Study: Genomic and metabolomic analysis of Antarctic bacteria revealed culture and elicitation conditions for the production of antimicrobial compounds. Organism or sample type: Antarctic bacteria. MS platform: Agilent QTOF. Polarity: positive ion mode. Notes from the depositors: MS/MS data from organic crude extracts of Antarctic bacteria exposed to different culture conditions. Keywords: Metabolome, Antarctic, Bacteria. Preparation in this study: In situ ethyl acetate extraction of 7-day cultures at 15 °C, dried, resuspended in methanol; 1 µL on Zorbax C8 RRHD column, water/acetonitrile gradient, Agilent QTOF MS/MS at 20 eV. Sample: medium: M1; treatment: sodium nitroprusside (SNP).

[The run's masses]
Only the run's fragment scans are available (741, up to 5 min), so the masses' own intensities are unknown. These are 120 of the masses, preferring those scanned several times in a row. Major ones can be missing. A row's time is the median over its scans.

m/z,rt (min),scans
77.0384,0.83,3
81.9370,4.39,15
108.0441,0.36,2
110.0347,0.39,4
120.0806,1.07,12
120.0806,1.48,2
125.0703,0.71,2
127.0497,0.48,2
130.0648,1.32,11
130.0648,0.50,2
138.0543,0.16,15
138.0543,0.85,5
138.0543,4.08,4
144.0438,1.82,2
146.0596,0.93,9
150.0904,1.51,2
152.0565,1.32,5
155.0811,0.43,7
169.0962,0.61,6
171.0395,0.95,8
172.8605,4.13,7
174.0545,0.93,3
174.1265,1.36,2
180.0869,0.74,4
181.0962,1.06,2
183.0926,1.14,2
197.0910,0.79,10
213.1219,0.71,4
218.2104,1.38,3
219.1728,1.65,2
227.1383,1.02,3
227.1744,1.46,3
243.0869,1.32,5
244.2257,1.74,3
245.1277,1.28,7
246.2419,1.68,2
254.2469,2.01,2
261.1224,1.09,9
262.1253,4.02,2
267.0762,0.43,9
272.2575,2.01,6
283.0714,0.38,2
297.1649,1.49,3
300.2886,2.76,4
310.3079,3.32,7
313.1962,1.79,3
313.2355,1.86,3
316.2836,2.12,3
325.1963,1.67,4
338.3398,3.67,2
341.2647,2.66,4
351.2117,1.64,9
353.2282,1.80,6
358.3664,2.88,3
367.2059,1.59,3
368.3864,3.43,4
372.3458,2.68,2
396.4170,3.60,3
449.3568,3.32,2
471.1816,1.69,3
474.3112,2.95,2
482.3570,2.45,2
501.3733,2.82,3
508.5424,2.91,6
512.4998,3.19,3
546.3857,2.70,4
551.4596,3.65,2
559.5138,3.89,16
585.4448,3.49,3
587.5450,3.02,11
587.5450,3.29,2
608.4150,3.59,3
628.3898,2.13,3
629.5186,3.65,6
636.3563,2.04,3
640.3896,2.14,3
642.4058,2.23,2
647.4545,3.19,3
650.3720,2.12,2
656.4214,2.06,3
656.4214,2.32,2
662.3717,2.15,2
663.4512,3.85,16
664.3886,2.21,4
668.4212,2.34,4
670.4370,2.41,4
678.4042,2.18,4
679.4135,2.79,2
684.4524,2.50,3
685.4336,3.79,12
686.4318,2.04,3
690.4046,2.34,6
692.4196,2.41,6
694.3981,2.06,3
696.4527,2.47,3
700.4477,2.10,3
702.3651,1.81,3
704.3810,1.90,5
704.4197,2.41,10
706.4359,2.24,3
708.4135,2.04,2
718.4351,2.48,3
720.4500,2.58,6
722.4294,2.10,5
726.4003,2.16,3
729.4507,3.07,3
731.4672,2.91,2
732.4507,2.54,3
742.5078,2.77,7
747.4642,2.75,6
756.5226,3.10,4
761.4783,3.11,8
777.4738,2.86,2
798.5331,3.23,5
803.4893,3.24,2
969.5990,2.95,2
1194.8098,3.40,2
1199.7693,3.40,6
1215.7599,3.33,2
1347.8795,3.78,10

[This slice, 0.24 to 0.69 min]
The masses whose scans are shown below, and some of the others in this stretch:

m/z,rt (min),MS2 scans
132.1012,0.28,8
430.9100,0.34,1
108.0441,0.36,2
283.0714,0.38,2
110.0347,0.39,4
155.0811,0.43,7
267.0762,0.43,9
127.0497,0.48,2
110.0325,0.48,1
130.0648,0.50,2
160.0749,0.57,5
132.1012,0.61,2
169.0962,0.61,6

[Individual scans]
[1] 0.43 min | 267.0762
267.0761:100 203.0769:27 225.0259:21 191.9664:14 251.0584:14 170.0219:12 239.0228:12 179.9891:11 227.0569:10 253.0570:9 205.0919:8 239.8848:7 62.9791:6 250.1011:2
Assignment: Best ion formula, uncertain: C10H16N2NaO3S+. A better scan would help confirm this.

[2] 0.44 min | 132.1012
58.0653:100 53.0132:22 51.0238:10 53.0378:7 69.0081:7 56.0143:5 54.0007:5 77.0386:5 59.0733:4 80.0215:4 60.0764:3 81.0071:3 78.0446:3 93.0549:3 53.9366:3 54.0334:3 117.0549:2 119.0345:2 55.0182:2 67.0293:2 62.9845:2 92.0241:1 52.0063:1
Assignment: Ion C6H14NO2+, likely [M+H]+ of C6H13NO2; structure open. Confidence 0.85.
Peak formulas, by exact mass: 58.0653: C3H8N+ loss of C3H6O2; 56.0143: C2H2NO+; 53.0378: C4H5+; 51.0238: C4H3+

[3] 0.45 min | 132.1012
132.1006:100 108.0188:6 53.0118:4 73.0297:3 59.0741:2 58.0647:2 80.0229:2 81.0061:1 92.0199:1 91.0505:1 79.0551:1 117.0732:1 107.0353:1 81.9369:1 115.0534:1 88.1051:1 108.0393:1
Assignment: Best ion formula, uncertain: C6H14NO2+.

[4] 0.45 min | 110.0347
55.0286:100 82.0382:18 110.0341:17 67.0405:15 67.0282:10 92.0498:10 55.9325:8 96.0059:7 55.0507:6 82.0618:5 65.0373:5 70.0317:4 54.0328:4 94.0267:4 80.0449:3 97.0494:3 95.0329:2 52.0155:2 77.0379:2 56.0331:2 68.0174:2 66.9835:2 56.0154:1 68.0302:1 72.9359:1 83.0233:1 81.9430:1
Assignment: Ion C4H4N3O+, likely [M+H]+ of C4H3N3O; structure open. Confidence 0.89.
Peak formulas, by exact mass: 110.0341: C4H4N3O+ (precursor); 82.0382: C3H4N3+ loss of CO; 67.0282: C3H3N2+ loss of HNCO; 55.0286: C2H3N2+ loss of C2HNO

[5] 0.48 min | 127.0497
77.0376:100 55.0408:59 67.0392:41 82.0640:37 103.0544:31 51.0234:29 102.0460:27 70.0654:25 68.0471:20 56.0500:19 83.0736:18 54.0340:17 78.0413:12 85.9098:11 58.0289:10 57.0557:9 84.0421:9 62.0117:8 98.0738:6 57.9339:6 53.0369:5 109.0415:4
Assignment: Best ion formula, uncertain: C5H7N2O2+. A better scan would help confirm this. Some main peaks are unassigned, so the spectrum may be mixed.

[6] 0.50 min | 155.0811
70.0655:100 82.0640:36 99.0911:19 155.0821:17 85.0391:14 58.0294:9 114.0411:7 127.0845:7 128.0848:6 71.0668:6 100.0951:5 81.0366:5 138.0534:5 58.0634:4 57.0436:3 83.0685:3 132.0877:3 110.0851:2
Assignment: Likely Cyclo-prolylglycine, O=C1NCC(=O)N2CCCC12 or a close isomer (C7H10N2O2, [M+H]+). A better scan would help confirm this. Confidence 0.83.
Peak formulas, by exact mass: 155.0821: C7H11N2O2+ (precursor); 138.0534: C7H8NO2+ loss of NH3; 127.0845: C6H11N2O+ loss of CO; 99.0911: C5H11N2+ loss of C2O2; 85.0391: C3H5N2O+ loss of C4H6O; 82.0640: C5H8N+ loss of C2H3NO2; 70.0655: C4H8N+ loss of C3H3NO2; 58.0294: C2H4NO+ loss of C5H7NO

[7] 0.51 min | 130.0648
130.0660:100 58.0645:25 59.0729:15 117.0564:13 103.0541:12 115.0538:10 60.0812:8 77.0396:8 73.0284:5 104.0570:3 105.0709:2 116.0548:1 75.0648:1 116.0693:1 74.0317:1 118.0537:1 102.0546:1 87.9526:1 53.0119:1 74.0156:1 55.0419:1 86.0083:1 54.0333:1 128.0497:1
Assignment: Composition C9H8N+; not identified further. A better scan would help confirm this.

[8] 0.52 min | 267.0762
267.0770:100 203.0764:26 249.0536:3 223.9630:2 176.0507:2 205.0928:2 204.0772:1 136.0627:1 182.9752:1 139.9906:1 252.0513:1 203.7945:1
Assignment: Best ion formula, uncertain: C10H16N2NaO3S+. Confidence 0.70.
Peak formulas, by exact mass: 267.0770: C10H16N2NaO3S+ (precursor); 205.0928: C9H14N2NaO2+ loss of CH2OS; 203.0764: C9H12N2NaO2+ loss of CH4OS
Structure candidates for C10H16N2O3S [M+Na]+, most likely first: 41% Cyclo(L-Pro-OMet), C[S+]([O-])CCC1NC(=O)C2CCCN2C1=O; 59% none of these

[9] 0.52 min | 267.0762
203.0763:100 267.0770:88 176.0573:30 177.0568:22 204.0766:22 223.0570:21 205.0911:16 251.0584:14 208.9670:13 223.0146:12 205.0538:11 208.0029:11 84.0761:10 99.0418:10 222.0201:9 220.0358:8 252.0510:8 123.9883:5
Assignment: Best ion formula, uncertain: C10H16N2NaO3S+. A better scan would help confirm this.

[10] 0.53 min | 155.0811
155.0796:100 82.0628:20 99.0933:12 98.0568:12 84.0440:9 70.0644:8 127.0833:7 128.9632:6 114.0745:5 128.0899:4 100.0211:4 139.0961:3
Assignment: Composition C7H11N2O2+; not identified further.

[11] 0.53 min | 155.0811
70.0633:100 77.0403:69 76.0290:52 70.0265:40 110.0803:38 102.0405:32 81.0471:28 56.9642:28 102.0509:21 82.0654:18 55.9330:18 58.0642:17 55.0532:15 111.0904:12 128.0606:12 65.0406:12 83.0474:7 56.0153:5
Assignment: Best ion formula, uncertain: C7H11N2O2+. Some main peaks are unassigned, so the spectrum may be mixed.

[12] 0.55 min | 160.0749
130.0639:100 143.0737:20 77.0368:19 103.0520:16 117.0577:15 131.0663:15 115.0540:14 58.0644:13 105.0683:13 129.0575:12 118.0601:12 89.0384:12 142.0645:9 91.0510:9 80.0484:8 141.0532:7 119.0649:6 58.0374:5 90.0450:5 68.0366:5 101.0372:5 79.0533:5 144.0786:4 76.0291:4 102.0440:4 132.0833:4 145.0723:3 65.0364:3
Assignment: [M+H]+ of C10H9NO; best candidate, uncertain: quinolin-4-ylmethanol, OCc1ccnc2ccccc12. Confidence 0.56.
Peak formulas, by exact mass: 142.0645: C10H8N+ loss of H2O; 130.0639: C9H8N+ loss of CH2O; 115.0540: C9H7+ loss of CH3NO; 105.0683: C8H9+ loss of C2HNO; 101.0372: C8H5+ loss of C2H5NO; 89.0384: C7H5+ loss of C3H5NO; 80.0484: C5H6N+ loss of C5H4O; 79.0533: C6H7+ loss of C4H3NO; 77.0368: C6H5+ loss of C4H5NO
Structure candidates for C10H9NO [M+H]+, most likely first: 56% quinolin-4-ylmethanol, OCc1ccnc2ccccc12; 44% none of these

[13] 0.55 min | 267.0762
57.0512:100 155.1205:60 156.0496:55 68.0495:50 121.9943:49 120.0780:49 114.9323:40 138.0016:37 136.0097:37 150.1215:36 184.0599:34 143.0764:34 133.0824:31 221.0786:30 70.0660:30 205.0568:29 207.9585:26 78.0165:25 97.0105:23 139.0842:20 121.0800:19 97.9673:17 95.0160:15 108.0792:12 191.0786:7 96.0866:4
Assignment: Best ion formula, uncertain: C10H16N2NaO3S+. A better scan would help confirm this. Confidence 0.69.
Peak formulas, by exact mass: 205.0568: C8H10N2NaO3+ loss of C2H6S; 191.0786: C8H12N2NaO2+ loss of C2H4OS; 139.0842: C5H12N2NaO+ loss of C5H4O2S; 138.0016: C6H4NOS+; 120.0780: C6H11NNa+ loss of C4H5NO3S; 97.9673: CHNNaOS+ loss of C9H15NO2; 97.0105: C5H5S+ loss of C5H11N2NaO3; 95.0160: C2H7O2S+ loss of C8H9N2NaO; 70.0660: C4H8N+ loss of C6H8NNaO3S; 68.0495: C4H6N+ loss of C6H10NNaO3S
Structure candidates for C10H16N2O3S [M+Na]+, most likely first: 26% Cyclo(L-Pro-OMet), C[S+]([O-])CCC1NC(=O)C2CCCN2C1=O; 74% none of these

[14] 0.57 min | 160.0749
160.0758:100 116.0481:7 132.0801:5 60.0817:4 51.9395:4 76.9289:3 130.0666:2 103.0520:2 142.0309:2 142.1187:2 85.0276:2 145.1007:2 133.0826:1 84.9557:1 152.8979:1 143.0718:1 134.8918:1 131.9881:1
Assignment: Ion C10H10NO+, likely [M+H]+ of C10H9NO; structure open.

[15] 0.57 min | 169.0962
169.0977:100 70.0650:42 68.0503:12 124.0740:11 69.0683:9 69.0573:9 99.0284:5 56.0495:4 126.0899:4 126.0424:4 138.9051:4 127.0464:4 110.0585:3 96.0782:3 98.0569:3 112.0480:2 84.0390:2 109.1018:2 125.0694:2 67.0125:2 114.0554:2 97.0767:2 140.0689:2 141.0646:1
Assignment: Ion C8H13N2O2+, likely [M+H]+ of C8H12N2O2; structure open. Confidence 0.83.
Peak formulas, by exact mass: 169.0977: C8H13N2O2+ (precursor); 126.0899: C7H12NO+ loss of HNCO; 125.0694: C6H9N2O+ loss of C2H4O; 124.0740: C7H10NO+ loss of CH3NO; 114.0554: C5H8NO2+ loss of C3H5N; 110.0585: C6H8NO+ loss of C2H5NO; 97.0767: C5H9N2+ loss of C3H4O2; 70.0650: C4H8N+ loss of C4H5NO2; 69.0683: C5H9+ loss of C3H4N2O2; 68.0503: C4H6N+ loss of C4H7NO2; 56.0495: C3H6N+ loss of C5H7NO2
Structure candidates for C8H12N2O2 [M+H]+, most likely first: 34% Cyclo(-Ala-Pro), CC1N=C(O)C2CCCN2C1=O; 3% 2-[(2S)-pyrrolidine-2-carbonyl]prop-2-enamide, C=C(C(N)=O)C(=O)C1CCCN1; 63% none of these

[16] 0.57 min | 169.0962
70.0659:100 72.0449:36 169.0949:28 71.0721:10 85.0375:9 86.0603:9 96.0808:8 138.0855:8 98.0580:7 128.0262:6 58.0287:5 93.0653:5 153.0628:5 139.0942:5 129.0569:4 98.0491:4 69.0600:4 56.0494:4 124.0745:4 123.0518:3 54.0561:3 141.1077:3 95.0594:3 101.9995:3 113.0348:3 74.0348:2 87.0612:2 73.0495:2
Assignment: [M+H]+ of C8H12N2O2; a weak lead is Cyclo(-Ala-Pro), CC1N=C(O)C2CCCN2C1=O or something close to it. Confidence 0.52.
Peak formulas, by exact mass: 169.0949: C8H13N2O2+ (precursor); 96.0808: C6H10N+ loss of C2H3NO2; 93.0653: C2H9N2O2+ loss of C6H4; 86.0603: C4H8NO+ loss of C4H5NO; 72.0449: C3H6NO+ loss of C5H7NO; 70.0659: C4H8N+ loss of C4H5NO2; 58.0287: C2H4NO+ loss of C6H9NO
Structure candidates for C8H12N2O2 [M+H]+, most likely first: 40% Cyclo(-Ala-Pro), CC1N=C(O)C2CCCN2C1=O; 60% none of these

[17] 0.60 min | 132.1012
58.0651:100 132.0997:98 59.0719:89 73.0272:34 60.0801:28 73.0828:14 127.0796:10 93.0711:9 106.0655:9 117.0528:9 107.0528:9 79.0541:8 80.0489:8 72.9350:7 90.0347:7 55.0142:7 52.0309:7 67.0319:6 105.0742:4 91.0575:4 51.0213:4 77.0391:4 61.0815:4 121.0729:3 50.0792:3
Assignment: Mass differences fit C3H9N to 73.0272. Candidate ion formulas, none certain: C6H14NO2+ 0.61. Under C6H14NO2+: assigned product ions: 80.0489 C5H6N+, 79.0541 C6H7+, 73.0272 C3H5O2+, 60.0801 C3H10N+, 58.0651 C3H8N+, 51.0213 C4H3+. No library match.

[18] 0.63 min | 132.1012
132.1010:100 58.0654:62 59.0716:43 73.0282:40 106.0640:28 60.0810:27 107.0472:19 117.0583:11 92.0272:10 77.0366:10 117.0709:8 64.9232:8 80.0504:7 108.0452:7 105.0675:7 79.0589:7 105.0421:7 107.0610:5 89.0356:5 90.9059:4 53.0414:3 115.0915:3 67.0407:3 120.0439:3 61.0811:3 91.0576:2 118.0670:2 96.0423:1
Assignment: Composition C6H14NO2+; not identified further. A better scan would help confirm this. Confidence 0.98.
Peak formulas, by exact mass: 132.1010: C6H14NO2+ (precursor); 80.0504: C5H6N+; 73.0282: C3H5O2+ loss of C3H9N; 60.0810: C3H10N+ loss of C3H4O2; 58.0654: C3H8N+ loss of C3H6O2
Structure candidates, most likely first: 17% (2-hydroxy-3-oxopropyl)-trimethylazanium, C[N+](C)(C)CC(O)C=O as [M]+; 13% Beta-alanine betaine, C[N+](C)(C)CCC(=O)[O-] as [M+H]+; 70% none of these

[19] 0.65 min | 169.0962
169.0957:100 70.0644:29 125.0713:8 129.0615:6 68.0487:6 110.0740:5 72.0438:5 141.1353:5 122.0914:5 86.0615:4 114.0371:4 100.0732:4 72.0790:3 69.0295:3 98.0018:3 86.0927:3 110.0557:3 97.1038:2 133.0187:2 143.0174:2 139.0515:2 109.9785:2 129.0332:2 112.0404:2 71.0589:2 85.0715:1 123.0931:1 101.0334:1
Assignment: Ion C8H13N2O2+, likely [M+H]+ of C8H12N2O2; structure open. Confidence 0.83.
Peak formulas, by exact mass: 169.0957: C8H13N2O2+ (precursor); 125.0713: C6H9N2O+ loss of C2H4O; 112.0404: C5H6NO2+ loss of C3H7N; 72.0790: C4H10N+ loss of C4H3NO2; 72.0438: C3H6NO+ loss of C5H7NO; 71.0589: C3H7N2+ loss of C5H6O2; 70.0644: C4H8N+ loss of C4H5NO2; 68.0487: C4H6N+ loss of C4H7NO2

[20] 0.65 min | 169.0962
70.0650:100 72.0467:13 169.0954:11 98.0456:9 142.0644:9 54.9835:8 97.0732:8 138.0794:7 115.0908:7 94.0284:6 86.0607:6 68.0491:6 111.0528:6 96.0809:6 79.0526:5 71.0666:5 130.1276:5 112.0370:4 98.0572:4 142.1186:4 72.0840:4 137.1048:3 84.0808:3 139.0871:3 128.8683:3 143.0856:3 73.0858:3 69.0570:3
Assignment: Ion C8H13N2O2+, likely [M+H]+ of C8H12N2O2; structure open. Confidence 0.86.
Peak formulas, by exact mass: 169.0954: C8H13N2O2+ (precursor); 96.0809: C6H10N+ loss of C2H3NO2; 94.0284: C5H4NO+ loss of C3H9NO; 86.0607: C4H8NO+ loss of C4H5NO; 79.0526: C6H7+ loss of C2H6N2O2; 70.0650: C4H8N+ loss of C4H5NO2; 68.0491: C4H6N+ loss of C4H7NO2
Structure candidates for C8H12N2O2 [M+H]+, most likely first: 31% Cyclo(-Ala-Pro), CC1N=C(O)C2CCCN2C1=O; 69% none of these

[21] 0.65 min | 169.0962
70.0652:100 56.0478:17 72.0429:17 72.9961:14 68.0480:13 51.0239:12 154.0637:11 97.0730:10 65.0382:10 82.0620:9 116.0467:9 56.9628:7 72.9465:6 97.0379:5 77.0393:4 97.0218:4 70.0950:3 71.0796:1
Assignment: Ion C8H13N2O2+, likely [M+H]+ of C8H12N2O2; structure open. Confidence 0.97.
Peak formulas, by exact mass: 97.0379: C4H5N2O+ loss of C4H8O; 77.0393: C6H5+ loss of C2H8N2O2; 72.0429: C3H6NO+ loss of C5H7NO; 70.0652: C4H8N+ loss of C4H5NO2; 68.0480: C4H6N+ loss of C4H7NO2; 65.0382: C5H5+ loss of C3H8N2O2; 56.0478: C3H6N+ loss of C5H7NO2; 51.0239: C4H3+ loss of C4H10N2O2
Structure candidates for C8H12N2O2 [M+H]+, most likely first: 18% N-prop-2-enoylpyrrolidine-2-carboxamide, C=CC(=O)NC(=O)C1CCCN1; 82% none of these

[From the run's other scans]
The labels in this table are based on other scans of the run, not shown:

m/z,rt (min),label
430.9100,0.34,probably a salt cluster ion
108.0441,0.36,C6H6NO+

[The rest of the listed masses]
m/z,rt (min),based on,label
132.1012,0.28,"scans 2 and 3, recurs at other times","probably C6H13NO2 [M+H]+ (perhaps background, or a peak's tail)"
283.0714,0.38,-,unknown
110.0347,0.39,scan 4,probably C4H3N3O [M+H]+
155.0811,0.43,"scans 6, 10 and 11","likely Cyclo-prolylglycine or an isomer, C7H10N2O2 [M+H]+"
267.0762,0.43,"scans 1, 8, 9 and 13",tentatively C10H16N2NaO3S+
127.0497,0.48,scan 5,tentatively C5H7N2O2+ (the spectrum may be mixed)
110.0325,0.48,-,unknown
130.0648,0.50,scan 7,probably C9H8N+
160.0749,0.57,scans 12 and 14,"tentatively quinolin-4-ylmethanol, C10H9NO [M+H]+"
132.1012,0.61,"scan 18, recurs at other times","probably C6H14NO2+ (perhaps background, or a peak's tail)"
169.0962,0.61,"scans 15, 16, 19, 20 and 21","tentatively Cyclo(-Ala-Pro) or an isomer, C8H12N2O2 [M+H]+"